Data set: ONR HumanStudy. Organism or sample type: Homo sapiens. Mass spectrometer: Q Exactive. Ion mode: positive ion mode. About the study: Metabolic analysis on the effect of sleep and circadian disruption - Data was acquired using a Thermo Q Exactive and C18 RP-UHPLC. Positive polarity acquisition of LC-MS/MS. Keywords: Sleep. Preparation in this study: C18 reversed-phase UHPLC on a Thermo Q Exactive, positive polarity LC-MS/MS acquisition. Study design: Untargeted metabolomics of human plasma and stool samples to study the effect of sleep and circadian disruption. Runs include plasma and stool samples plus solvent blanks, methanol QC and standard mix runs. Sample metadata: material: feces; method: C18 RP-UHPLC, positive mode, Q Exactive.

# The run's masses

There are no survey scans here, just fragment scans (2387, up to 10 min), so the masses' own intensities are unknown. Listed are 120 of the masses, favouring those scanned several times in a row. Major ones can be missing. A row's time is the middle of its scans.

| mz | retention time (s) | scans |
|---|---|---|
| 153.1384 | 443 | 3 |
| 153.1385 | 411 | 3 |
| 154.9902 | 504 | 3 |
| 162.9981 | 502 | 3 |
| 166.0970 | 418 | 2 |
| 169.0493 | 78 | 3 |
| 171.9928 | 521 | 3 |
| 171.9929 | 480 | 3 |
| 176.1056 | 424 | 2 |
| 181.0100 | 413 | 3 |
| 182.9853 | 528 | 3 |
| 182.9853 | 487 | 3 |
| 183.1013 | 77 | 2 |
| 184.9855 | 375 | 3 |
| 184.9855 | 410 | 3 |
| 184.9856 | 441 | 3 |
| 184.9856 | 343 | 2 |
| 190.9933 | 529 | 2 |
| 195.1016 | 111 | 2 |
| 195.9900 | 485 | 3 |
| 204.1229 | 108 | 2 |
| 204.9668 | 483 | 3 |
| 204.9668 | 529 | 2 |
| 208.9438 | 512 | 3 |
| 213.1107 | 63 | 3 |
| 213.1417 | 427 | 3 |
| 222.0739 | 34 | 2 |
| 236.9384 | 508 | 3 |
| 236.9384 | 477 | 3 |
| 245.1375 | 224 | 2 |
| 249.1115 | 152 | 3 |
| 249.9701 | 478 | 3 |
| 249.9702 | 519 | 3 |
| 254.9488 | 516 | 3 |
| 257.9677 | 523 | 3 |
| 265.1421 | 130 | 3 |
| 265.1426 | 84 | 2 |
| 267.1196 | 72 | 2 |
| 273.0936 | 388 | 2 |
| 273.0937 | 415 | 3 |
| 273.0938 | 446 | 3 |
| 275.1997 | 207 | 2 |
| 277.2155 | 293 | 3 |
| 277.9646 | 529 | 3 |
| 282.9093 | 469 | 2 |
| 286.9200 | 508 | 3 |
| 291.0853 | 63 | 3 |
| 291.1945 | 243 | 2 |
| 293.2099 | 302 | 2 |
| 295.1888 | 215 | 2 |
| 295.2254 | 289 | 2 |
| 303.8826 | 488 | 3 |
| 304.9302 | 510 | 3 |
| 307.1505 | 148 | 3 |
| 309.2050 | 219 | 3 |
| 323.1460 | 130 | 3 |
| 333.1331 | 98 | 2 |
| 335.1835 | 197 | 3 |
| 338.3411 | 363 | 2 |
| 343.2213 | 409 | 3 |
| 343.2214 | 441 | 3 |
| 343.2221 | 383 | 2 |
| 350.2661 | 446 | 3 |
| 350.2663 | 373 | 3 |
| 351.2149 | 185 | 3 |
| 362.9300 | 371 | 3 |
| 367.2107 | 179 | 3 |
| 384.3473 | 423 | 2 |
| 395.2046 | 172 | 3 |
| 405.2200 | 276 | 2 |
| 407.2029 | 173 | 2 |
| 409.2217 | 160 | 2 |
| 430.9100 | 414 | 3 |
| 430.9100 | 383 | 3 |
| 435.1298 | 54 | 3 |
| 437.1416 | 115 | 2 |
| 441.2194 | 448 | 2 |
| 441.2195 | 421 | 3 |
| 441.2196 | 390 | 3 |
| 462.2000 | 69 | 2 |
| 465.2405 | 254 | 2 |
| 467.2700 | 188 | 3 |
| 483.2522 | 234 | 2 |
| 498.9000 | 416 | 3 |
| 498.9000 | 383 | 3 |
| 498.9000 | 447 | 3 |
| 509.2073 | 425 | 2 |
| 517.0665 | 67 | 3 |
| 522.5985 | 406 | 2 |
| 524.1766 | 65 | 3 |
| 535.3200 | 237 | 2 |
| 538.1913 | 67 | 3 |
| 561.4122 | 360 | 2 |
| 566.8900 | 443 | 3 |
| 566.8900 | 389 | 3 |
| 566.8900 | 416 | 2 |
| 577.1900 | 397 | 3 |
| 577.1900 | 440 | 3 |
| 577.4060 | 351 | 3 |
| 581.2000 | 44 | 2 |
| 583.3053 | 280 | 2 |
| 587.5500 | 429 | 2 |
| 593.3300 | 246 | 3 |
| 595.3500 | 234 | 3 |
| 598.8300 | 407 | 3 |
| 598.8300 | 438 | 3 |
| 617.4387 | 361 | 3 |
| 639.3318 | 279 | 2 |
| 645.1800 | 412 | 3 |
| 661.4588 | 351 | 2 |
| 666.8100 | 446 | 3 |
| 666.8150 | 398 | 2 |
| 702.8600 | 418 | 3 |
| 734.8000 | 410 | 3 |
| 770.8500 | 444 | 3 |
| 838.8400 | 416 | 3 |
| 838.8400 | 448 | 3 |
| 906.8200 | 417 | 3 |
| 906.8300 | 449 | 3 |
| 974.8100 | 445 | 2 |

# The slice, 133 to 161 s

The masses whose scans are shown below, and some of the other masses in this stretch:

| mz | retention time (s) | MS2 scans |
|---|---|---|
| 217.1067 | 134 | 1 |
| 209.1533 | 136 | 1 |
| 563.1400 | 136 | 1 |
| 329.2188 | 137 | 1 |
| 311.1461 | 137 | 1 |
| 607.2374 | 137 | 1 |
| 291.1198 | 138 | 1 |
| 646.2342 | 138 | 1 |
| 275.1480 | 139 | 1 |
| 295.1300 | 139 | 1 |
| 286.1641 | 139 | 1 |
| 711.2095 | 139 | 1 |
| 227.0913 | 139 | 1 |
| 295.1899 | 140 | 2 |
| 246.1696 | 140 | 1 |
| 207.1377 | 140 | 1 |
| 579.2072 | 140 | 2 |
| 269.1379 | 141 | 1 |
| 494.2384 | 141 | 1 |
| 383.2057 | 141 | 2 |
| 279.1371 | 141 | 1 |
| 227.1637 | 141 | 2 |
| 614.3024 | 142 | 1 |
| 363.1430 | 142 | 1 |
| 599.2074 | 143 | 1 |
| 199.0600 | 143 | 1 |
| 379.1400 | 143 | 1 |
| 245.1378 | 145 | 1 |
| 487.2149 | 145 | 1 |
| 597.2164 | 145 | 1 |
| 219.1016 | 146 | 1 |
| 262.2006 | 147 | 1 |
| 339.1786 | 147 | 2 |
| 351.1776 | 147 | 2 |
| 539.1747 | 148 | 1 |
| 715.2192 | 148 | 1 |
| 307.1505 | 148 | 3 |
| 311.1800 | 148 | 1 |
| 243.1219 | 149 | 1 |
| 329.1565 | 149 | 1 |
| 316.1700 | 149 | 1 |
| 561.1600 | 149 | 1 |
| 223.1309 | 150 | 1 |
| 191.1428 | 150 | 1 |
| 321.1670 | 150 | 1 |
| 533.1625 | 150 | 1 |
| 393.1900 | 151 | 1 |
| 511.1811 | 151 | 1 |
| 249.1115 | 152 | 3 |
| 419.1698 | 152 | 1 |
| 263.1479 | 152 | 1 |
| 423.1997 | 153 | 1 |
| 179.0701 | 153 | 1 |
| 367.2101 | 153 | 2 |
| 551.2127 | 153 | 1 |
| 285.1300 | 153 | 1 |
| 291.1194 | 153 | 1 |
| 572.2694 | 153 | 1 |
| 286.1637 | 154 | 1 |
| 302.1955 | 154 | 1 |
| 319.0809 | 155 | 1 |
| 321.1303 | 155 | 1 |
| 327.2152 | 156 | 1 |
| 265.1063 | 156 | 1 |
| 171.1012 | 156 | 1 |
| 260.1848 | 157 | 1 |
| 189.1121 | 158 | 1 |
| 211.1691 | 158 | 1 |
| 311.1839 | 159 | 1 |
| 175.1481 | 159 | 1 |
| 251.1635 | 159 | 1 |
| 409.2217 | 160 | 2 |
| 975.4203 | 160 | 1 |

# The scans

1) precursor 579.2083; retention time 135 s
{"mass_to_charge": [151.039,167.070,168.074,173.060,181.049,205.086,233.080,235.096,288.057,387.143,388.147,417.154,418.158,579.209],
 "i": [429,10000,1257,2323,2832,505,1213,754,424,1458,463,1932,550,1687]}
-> Ion formula C28H35O13+; adduct and structure open.
Fragment ions: 579.209: precursor; 417.154: C22H25O8+; 387.143: C21H23O7+; 235.096: C13H15O4+; 233.080: C13H13O4+; 205.086: C12H13O3+; 181.049: C9H9O4+; 173.060: C11H9O2+; 167.070: C9H11O3+; 151.039: C8H7O3+
Chance of each structure for C28H36O14 [M+H-H2O]+: COc1cc(C2OCC3(OC4OC(CO)C(O)C(O)C4O)C(c4cc(OC)c(O)c(OC)c4)OCC23)cc(OC)c1O (15%); not listed (85%)

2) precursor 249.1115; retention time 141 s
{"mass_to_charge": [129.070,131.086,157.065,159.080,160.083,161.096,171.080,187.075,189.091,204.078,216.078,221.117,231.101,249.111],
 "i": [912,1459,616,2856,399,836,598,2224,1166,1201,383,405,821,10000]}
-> Ion formula C14H17O4+; adduct and structure open.
Fragment ions: 249.111: precursor; 231.101: C14H15O3+ (H2O lost); 221.117: C13H17O3+ (CO lost); 189.091: C12H13O2+ (C2H4O2 lost); 187.075: C12H11O2+ (C2H6O2 lost); 171.080: C12H11O+ (C2H6O3 lost); 161.096: C11H13O+ (C3H4O3 lost); 159.080: C11H11O+ (C3H6O3 lost); 157.065: C11H9O+ (C3H8O3 lost); 131.086: C10H11+; 129.070: C10H9+

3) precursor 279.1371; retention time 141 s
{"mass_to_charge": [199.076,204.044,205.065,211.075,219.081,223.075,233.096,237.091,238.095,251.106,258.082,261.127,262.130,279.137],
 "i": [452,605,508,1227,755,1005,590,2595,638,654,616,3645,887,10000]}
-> Ion formula C19H19O2+; adduct and structure open.
Fragment ions: 279.137: precursor; 261.127: C19H17O+ (H2O lost); 251.106: C17H15O2+ (C2H4 lost); 237.091: C16H13O2+ (C3H6 lost); 233.096: C17H13O+ (C2H6O lost); 223.075: C15H11O2+ (C4H8 lost); 219.081: C16H11O+ (C3H8O lost); 211.075: C14H11O2+ (C5H8 lost); 205.065: C15H9O+ (C4H10O lost); 199.076: C13H11O2+ (C6H8 lost)
Chance of each structure for C19H18O2 [M+H]+: Oc1ccc2cc1-c1cc(ccc1O)CCC=CC=CC2 (10%); not listed (90%)

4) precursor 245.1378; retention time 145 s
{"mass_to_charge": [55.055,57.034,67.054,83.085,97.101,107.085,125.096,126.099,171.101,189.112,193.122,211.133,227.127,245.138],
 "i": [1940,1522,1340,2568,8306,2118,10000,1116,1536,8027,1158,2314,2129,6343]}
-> Ion formula C12H21O5+; adduct and structure open.
Fragment ions: 245.138: precursor; 227.127: C12H19O4+ (H2O lost); 189.112: C9H17O4+ (C3H4O lost); 171.101: C9H15O3+ (C3H6O2 lost); 107.085: C8H11+; 97.101: C7H13+; 83.085: C6H11+; 67.054: C5H7+; 57.034: C3H5O+; 55.055: C4H7+

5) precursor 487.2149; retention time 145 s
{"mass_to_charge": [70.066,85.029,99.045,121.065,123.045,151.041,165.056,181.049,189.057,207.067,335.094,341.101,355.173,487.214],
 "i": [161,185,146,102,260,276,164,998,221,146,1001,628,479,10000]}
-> Neutral losses: C5H8O4 to 355.173. Fragments with one fitting formula: 85.029 C4H5O2+, 70.066 C4H8N+. Commonly read as 70.066 (proline immonium), though other structures fit. No formula scored well. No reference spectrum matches.

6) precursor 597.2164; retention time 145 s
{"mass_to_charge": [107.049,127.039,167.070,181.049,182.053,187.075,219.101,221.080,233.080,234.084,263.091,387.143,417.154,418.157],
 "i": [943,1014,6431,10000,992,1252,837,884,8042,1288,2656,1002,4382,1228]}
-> [M+H]+ of C28H36O14; a weak lead is COc1cc(C(=O)C2COC(c3cc(OC)c(OC4OC(CO)C(O)C(O)C4O)c(OC)c3)C2CO)cc(OC)c1O or something close to it. Class: Lignan glycosides.
Fragment ions: 417.154: C22H25O8+; 387.143: C21H23O7+; 263.091: C14H15O5+; 233.080: C13H13O4+; 221.080: C12H13O4+; 219.101: C13H15O3+; 187.075: C12H11O2+; 181.049: C9H9O4+; 167.070: C9H11O3+; 127.039: C6H7O3+; 107.049: C7H7O+

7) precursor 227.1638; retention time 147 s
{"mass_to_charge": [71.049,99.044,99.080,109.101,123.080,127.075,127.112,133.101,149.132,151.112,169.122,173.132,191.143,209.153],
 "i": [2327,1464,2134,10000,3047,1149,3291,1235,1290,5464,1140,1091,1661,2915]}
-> Ion formula C13H23O3+; adduct and structure open.
Fragment ions: 209.153: C13H21O2+ (H2O lost); 191.143: C13H19O+ (2 H2O lost); 173.132: C13H17+ (3 H2O lost); 169.122: C10H17O2+ (C3H6O lost); 151.112: C10H15O+ (C3H8O2 lost); 149.132: C11H17+ (C2H6O3 lost); 133.101: C10H13+; 127.112: C8H15O+; 127.075: C7H11O2+; 109.101: C8H13+; 99.080: C6H11O+; 99.044: C5H7O2+; 71.049: C4H7O+

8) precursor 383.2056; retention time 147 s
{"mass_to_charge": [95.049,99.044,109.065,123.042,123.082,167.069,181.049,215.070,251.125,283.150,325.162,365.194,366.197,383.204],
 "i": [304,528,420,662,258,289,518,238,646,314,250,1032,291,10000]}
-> Neutral losses: H2O to 365.194. No formula scored well. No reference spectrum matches.

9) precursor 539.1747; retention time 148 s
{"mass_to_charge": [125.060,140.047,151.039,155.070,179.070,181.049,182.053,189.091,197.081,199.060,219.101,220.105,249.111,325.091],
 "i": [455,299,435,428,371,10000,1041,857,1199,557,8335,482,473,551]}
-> Likely formula C25H30O13 ([M+H]+, ion C25H31O13+). Class: Tannins.
Fragment ions: 325.091: C15H17O8+; 249.111: C14H17O4+; 219.101: C13H15O3+; 199.060: C9H11O5+; 197.081: C10H13O4+; 189.091: C12H13O2+; 181.049: C9H9O4+; 155.070: C8H11O3+; 151.039: C8H7O3+; 125.060: C7H9O2+
Chance of each structure for C25H30O13 [M+H]+: COc1cc(C(=O)CCO)ccc1OC1OC(COC(=O)c2cc(OC)c(O)c(OC)c2)C(O)C(O)C1O (in silico) (9%); COc1cc(C(=O)CCOC2OC(COC(=O)c3cc(OC)c(O)c(OC)c3)C(O)C(O)C2O)ccc1O (in silico) (3%); not listed (88%)

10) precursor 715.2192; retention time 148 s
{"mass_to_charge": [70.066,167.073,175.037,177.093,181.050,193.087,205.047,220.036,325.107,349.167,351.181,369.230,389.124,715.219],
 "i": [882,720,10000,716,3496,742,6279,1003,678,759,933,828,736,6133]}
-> Likely formula C33H40O16 ([M+Na]+, ion C33H40NaO16+). Class: Tannins. Another ion of the same compound would help confirm this.
Fragment ions: 715.219: precursor; 389.124: C20H21O8+; 351.181: C19H27O6+; 349.167: C19H25O6+; 325.107: C19H17O5+; 205.047: C9H10NaO4+; 193.087: C11H13O3+; 181.050: C9H9O4+; 175.037: C8H8NaO3+

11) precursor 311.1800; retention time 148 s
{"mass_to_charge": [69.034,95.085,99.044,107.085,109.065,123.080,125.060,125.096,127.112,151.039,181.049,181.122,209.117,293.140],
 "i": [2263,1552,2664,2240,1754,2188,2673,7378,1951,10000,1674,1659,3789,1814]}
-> Fragments with one fitting formula: 107.085 C8H11+, 95.085 C7H11+. No formula scored well. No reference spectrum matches.

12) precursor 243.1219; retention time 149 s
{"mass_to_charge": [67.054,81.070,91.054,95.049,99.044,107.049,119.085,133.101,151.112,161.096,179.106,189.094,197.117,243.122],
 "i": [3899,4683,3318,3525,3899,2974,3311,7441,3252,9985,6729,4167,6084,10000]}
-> Ion formula C12H19O5+; adduct and structure open.
Fragment ions: 243.122: precursor; 197.117: C11H17O3+ (CH2O2 lost); 179.106: C11H15O2+ (CH2O2 + H2O lost); 161.096: C11H13O+; 151.112: C10H15O+ (C2H4O4 lost); 133.101: C10H13+; 119.085: C9H11+; 107.049: C7H7O+; 99.044: C5H7O2+; 95.049: C6H7O+; 91.054: C7H7+; 81.070: C6H9+; 67.054: C5H7+

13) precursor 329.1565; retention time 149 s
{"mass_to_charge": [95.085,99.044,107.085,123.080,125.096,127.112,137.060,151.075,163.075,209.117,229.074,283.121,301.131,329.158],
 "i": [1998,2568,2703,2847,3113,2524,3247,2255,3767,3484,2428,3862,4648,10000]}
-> Fragments with one fitting formula: 107.085 C8H11+, 95.085 C7H11+. No formula scored well. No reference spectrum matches.

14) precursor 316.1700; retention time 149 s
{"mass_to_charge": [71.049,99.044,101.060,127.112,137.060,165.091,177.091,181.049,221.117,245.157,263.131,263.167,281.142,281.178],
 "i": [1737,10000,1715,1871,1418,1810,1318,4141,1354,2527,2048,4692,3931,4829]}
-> Likely calcium adduct ion: CaC18H28O2+.

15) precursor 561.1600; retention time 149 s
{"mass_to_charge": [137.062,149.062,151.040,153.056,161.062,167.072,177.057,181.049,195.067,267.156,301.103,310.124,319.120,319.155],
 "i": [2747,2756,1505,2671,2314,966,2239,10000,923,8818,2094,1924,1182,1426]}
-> Elutes with scan 9, and the two masses fit one molecule, C25H30O13, as [M+H]+ there and [M+Na]+ here. Going by this scan only: Tentative composition C27H29O13+. This spectrum alone may not be enough to confirm it. Much of the strong signal is not assigned to this ion.

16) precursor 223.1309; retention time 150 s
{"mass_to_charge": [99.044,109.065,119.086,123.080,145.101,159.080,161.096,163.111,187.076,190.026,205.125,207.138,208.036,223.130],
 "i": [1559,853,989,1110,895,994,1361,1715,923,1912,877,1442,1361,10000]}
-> Reads as inorganic or metal-containing ion. A better scan would help confirm this.

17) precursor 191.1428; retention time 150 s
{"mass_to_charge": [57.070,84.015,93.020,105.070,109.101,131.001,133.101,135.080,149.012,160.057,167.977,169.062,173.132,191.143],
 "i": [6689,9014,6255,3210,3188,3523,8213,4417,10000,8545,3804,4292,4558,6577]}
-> Ion formula C13H19O+; adduct and structure open. Much of the strong signal is not assigned to this ion.

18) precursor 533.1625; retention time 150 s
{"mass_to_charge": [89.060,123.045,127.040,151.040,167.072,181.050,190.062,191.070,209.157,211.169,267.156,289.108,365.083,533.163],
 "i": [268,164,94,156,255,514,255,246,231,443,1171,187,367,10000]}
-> Likely formula C24H30O12 ([M+Na]+, ion C24H30NaO12+). Class: Tannins.
Fragment ions: 533.163: precursor; 365.083: C15H18NaO9+; 289.108: C16H17O5+; 267.156: C13H24NaO4+; 211.169: C13H23O2+; 191.070: C11H11O3+; 181.050: C9H9O4+; 151.040: C8H7O3+; 127.040: C6H7O3+; 123.045: C7H7O2+; 89.060: C4H9O2+

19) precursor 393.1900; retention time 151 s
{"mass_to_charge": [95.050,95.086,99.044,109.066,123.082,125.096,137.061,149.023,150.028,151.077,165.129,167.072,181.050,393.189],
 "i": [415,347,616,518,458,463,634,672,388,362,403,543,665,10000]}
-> Tentative composition C21H29O7+.
Fragment ions: 393.189: precursor; 181.050: C9H9O4+; 149.023: C8H5O3+; 109.066: C7H9O+; 99.044: C5H7O2+; 95.086: C7H11+; 95.050: C6H7O+

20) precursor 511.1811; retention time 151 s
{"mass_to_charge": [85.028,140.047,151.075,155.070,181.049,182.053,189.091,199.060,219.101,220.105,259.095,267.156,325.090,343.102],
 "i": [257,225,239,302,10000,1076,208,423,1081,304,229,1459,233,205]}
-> Appears at about the same time as scan 18, and the two masses fit one molecule, C24H30O12, as [M+Na]+ there and [M+H]+ here. That would make the ion C24H31O12+.
Fragment ions: 219.101: C13H15O3+; 199.060: C9H11O5+; 181.049: C9H9O4+

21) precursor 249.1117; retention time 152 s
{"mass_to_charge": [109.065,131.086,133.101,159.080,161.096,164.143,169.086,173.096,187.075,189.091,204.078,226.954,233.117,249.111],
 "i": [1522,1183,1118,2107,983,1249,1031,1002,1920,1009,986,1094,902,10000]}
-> Ion formula C14H17O4+; adduct and structure open.
Fragment ions: 249.111: precursor; 189.091: C12H13O2+ (C2H4O2 lost); 187.075: C12H11O2+ (C2H6O2 lost); 173.096: C12H13O+ (C2H4O3 lost); 169.086: C9H13O3+ (C5H4O lost); 161.096: C11H13O+ (C3H4O3 lost); 159.080: C11H11O+ (C3H6O3 lost); 133.101: C10H13+; 131.086: C10H11+; 109.065: C7H9O+

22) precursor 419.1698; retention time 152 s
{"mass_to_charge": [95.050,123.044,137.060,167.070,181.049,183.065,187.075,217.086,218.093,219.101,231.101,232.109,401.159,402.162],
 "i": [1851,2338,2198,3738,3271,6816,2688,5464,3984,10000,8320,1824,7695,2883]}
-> Likely formula C22H26O8 ([M+H]+, ion C22H27O8+).
Fragment ions: 401.159: C22H25O7+ (H2O lost); 231.101: C14H15O3+; 219.101: C13H15O3+; 217.086: C13H13O3+; 187.075: C12H11O2+; 183.065: C9H11O4+; 181.049: C9H9O4+; 167.070: C9H11O3+; 137.060: C8H9O2+; 123.044: C7H7O2+; 95.050: C6H7O+

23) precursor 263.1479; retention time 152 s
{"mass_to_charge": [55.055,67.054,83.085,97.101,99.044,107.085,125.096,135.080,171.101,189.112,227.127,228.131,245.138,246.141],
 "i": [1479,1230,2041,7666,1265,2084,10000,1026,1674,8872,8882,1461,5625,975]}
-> Tentative: MG 9:1;O2 (C12H22O6, [M+H]+). Belongs to monoacylglycerol.
Fragment ions: 245.138: C12H21O5+ (H2O lost); 227.127: C12H19O4+ (2 H2O lost); 189.112: C9H17O4+ (C3H6O2 lost); 171.101: C9H15O3+ (C3H8O3 lost); 107.085: C8H11+; 97.101: C7H13+; 83.085: C6H11+; 67.054: C5H7+; 55.055: C4H7+

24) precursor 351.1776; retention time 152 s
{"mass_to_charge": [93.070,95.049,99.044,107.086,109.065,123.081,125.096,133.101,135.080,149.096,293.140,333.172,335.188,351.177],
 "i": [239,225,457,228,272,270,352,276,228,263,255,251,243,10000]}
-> Likely formula C17H28O6 ([M+Na]+, ion C17H28NaO6+). A better scan would help confirm this.
Fragment ions: 351.177: precursor; 133.101: C10H13+; 109.065: C7H9O+; 107.086: C8H11+; 99.044: C5H7O2+; 95.049: C6H7O+; 93.070: C7H9+

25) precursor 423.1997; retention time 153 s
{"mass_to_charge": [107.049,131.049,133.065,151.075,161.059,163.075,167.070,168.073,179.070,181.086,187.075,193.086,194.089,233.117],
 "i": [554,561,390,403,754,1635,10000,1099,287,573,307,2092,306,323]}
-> Tentatively 5,5'-Dimethoxysecoisolariciresinol, COc1cc(CC(CO)C(CO)Cc2cc(OC)c(O)c(OC)c2)cc(OC)c1O (C22H30O8, [M+H]+). Class: Dibenzylbutane lignans.
Fragment ions: 193.086: C11H13O3+; 181.086: C10H13O3+; 167.070: C9H11O3+; 163.075: C10H11O2+; 161.059: C10H9O2+; 151.075: C9H11O2+; 131.049: C9H7O+; 107.049: C7H7O+
Chance of each structure for C22H30O8 [M+H]+: 5,5'-Dimethoxysecoisolariciresinol, COc1cc(CC(CO)C(CO)Cc2cc(OC)c(O)c(OC)c2)cc(OC)c1O (56%); COc1cc(CC(O)C(O)CC(O)CCc2cc(OC)c(O)c(OC)c2)ccc1O (4%); not listed (40%)

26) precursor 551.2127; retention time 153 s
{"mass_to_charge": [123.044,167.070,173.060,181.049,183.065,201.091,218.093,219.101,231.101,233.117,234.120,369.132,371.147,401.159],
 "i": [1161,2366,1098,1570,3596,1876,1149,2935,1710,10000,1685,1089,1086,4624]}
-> Ion formula C27H35O12+; adduct and structure open.
Fragment ions: 401.159: C22H25O7+; 371.147: C21H23O6+; 369.132: C21H21O6+; 233.117: C14H17O3+; 231.101: C14H15O3+; 219.101: C13H15O3+; 201.091: C13H13O2+; 183.065: C9H11O4+; 181.049: C9H9O4+; 173.060: C11H9O2+; 167.070: C9H11O3+; 123.044: C7H7O2+

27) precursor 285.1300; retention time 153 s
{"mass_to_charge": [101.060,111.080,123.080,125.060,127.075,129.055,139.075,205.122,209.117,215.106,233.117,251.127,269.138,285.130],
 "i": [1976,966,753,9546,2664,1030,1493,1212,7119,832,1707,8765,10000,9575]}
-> Appears at about the same time as scan 23, and together they fit one molecule, C12H22O6, as [M+H]+ there and [M+Na]+ here. The ion is then C12H22NaO6+.
Fragment ions: 285.130: precursor; 209.117: C12H17O3+; 139.075: C8H11O2+; 129.055: C6H9O3+; 127.075: C7H11O2+; 125.060: C7H9O2+; 111.080: C7H11O+; 101.060: C5H9O2+

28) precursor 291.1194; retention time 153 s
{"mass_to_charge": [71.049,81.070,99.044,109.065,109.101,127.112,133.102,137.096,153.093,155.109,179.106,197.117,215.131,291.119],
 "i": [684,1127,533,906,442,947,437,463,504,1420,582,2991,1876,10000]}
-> Likely formula C14H20O5 ([M+Na]+, ion C14H20NaO5+). Another ion of the same compound would help confirm this.
Fragment ions: 291.119: precursor; 197.117: C11H17O3+ (C3H3NaO2 lost); 179.106: C11H15O2+; 137.096: C9H13O+; 133.102: C10H13+; 127.112: C8H15O+; 109.101: C8H13+; 109.065: C7H9O+; 99.044: C5H7O2+; 81.070: C6H9+; 71.049: C4H7O+

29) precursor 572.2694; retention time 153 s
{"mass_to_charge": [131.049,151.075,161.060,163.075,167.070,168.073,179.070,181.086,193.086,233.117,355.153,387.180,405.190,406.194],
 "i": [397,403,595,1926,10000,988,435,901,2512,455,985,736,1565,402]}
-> [M+NH4]+ of C27H38O12; a weak lead is Ssioriside, COc1cc(CC(CO)C(COC2OCC(O)C(O)C2O)Cc2cc(OC)c(O)c(OC)c2)cc(OC)c1O or something close to it. Class: Lignan glycosides.
Fragment ions: 405.190: C22H29O7+; 233.117: C14H17O3+; 193.086: C11H13O3+; 181.086: C10H13O3+; 179.070: C10H11O3+; 167.070: C9H11O3+; 163.075: C10H11O2+; 161.060: C10H9O2+; 151.075: C9H11O2+

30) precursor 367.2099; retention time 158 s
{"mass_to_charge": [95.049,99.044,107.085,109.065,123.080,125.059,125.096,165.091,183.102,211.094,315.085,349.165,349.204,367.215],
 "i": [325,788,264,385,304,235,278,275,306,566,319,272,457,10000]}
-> Fragments with one fitting formula: 107.085 C8H11+. No formula scored well. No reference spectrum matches.

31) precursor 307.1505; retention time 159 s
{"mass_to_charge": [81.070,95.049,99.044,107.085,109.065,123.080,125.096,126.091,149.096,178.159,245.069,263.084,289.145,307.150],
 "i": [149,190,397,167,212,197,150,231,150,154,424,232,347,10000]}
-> Likely formula C15H24O5 ([M+Na]+, ion C15H24NaO5+). A better scan would help confirm this.
Fragment ions: 307.150: precursor; 109.065: C7H9O+; 107.085: C8H11+; 99.044: C5H7O2+; 95.049: C6H7O+; 81.070: C6H9+

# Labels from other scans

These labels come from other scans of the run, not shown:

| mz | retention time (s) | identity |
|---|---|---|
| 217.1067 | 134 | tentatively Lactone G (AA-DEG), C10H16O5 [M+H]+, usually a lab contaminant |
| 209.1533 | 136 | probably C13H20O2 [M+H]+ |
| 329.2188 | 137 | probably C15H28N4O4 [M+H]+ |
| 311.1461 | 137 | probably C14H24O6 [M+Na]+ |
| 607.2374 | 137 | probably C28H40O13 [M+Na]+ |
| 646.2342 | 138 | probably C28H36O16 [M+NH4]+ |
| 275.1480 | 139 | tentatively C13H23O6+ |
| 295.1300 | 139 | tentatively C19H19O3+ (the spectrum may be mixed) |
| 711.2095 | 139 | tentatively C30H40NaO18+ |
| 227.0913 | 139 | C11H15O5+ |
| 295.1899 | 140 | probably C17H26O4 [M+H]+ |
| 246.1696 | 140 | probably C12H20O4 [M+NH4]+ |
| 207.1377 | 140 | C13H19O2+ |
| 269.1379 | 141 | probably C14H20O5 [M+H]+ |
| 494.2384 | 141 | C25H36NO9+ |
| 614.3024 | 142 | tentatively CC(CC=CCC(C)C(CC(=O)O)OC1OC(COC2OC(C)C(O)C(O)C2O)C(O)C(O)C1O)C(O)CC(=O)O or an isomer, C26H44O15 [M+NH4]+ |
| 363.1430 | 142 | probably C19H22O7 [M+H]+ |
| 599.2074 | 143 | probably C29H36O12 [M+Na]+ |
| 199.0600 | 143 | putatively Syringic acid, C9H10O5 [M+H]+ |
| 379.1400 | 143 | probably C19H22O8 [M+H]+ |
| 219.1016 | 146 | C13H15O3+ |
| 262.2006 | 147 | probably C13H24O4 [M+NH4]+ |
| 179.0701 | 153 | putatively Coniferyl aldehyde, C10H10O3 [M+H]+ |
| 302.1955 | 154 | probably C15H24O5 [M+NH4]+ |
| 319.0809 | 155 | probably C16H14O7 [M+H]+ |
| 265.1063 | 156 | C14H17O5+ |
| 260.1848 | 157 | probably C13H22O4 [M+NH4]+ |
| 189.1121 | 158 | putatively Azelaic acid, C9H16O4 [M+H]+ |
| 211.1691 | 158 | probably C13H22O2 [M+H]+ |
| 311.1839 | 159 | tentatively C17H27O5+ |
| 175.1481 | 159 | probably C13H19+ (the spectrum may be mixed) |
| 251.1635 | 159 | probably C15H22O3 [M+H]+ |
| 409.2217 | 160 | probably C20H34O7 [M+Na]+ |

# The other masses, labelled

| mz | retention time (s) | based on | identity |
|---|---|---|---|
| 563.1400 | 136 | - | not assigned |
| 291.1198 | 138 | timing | probably [M+Na]+ of the molecule that gives 269.1379 (C14H20O5) |
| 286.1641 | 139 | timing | probably [M+NH4]+ of the molecule that gives 269.1379 (C14H20O5) |
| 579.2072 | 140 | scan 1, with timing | probably [M+H-H2O]+ of the molecule that gives 597.2164 (C28H36O14) |
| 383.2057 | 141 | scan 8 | not assigned |
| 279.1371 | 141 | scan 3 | C19H19O2+ |
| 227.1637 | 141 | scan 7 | C13H23O3+ |
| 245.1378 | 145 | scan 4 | C12H21O5+ |
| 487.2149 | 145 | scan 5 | not assigned |
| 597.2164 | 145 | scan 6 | tentatively COc1cc(C(=O)C2COC(c3cc(OC)c(OC4OC(CO)C(O)C(O)C4O)c(OC)c3)C2CO)cc(OC)c1O or an isomer, C28H36O14 [M+H]+ |
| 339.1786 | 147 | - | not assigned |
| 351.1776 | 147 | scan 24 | probably C17H28O6 [M+Na]+ |
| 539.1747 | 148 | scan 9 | probably C25H30O13 [M+H]+ |
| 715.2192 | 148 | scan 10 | probably C33H40O16 [M+Na]+ |
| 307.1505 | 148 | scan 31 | probably C15H24O5 [M+Na]+ |
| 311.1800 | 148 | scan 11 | not assigned |
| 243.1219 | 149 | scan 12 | C12H19O5+ |
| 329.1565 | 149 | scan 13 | not assigned |
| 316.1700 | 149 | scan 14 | probably a calcium adduct ion |
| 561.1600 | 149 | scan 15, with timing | tentatively C27H29O13+ (the spectrum may be mixed), though it may just be [M+Na]+ of the molecule that gives 539.1747 (C25H30O13) |
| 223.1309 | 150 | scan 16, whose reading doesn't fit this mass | not assigned |
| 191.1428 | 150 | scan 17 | probably C13H19O+ (the spectrum may be mixed) |
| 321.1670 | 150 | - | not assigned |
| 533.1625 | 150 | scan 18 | probably C24H30O12 [M+Na]+ |
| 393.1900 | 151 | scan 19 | tentatively C21H29O7+ |
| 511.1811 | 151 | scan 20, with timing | probably [M+H]+ of the molecule that gives 533.1625 (C24H30O12) |
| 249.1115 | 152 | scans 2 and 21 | C14H17O4+ |
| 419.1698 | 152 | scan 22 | probably C22H26O8 [M+H]+ |
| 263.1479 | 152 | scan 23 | tentatively MG 9:1;O2 or an isomer, C12H22O6 [M+H]+ |
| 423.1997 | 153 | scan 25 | tentatively 5,5'-Dimethoxysecoisolariciresinol, C22H30O8 [M+H]+ |
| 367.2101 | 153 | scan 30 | not assigned |
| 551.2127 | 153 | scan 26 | C27H35O12+ |
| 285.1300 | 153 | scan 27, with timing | probably [M+Na]+ of the molecule that gives 263.1479 (tentatively MG 9:1;O2 or an isomer) |
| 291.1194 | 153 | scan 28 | probably C14H20O5 [M+Na]+ |
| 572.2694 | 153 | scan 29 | tentatively Ssioriside or an isomer, C27H38O12 [M+NH4]+ |
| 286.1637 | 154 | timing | probably [M+NH4]+ of the molecule that gives 291.1194 (C14H20O5) |
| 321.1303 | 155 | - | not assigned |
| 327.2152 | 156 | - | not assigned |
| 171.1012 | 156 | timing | probably [M+H-H2O]+ of the molecule that gives 189.1121 (putatively Azelaic acid) |
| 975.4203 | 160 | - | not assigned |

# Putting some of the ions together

- At 141 s, 3 masses probably come from one molecule, C14H20O5: 269.1379 [M+H]+, 291.1198 [M+Na]+ and 286.1641 [M+NH4]+.
- At 145 s, 2 masses probably come from one molecule, tentatively COc1cc(C(=O)C2COC(c3cc(OC)c(OC4OC(CO)C(O)C(O)C4O)c(OC)c3)C2CO)cc(OC)c1O or an isomer (C28H36O14): 597.2164 [M+H]+ and 579.2072 [M+H-H2O]+.
- At 150 s, 2 masses probably come from one molecule, C24H30O12: 533.1625 [M+Na]+ and 511.1811 [M+H]+.
- At 152 s, 2 masses probably come from one molecule, tentatively MG 9:1;O2 or an isomer (C12H22O6): 263.1479 [M+H]+ and 285.1300 [M+Na]+.
- At 153 s, 2 masses probably come from one molecule, C14H20O5: 291.1194 [M+Na]+ and 286.1637 [M+NH4]+.
- At 158 s, 2 masses probably come from one molecule, putatively Azelaic acid (C9H16O4): 189.1121 [M+H]+ and 171.1012 [M+H-H2O]+.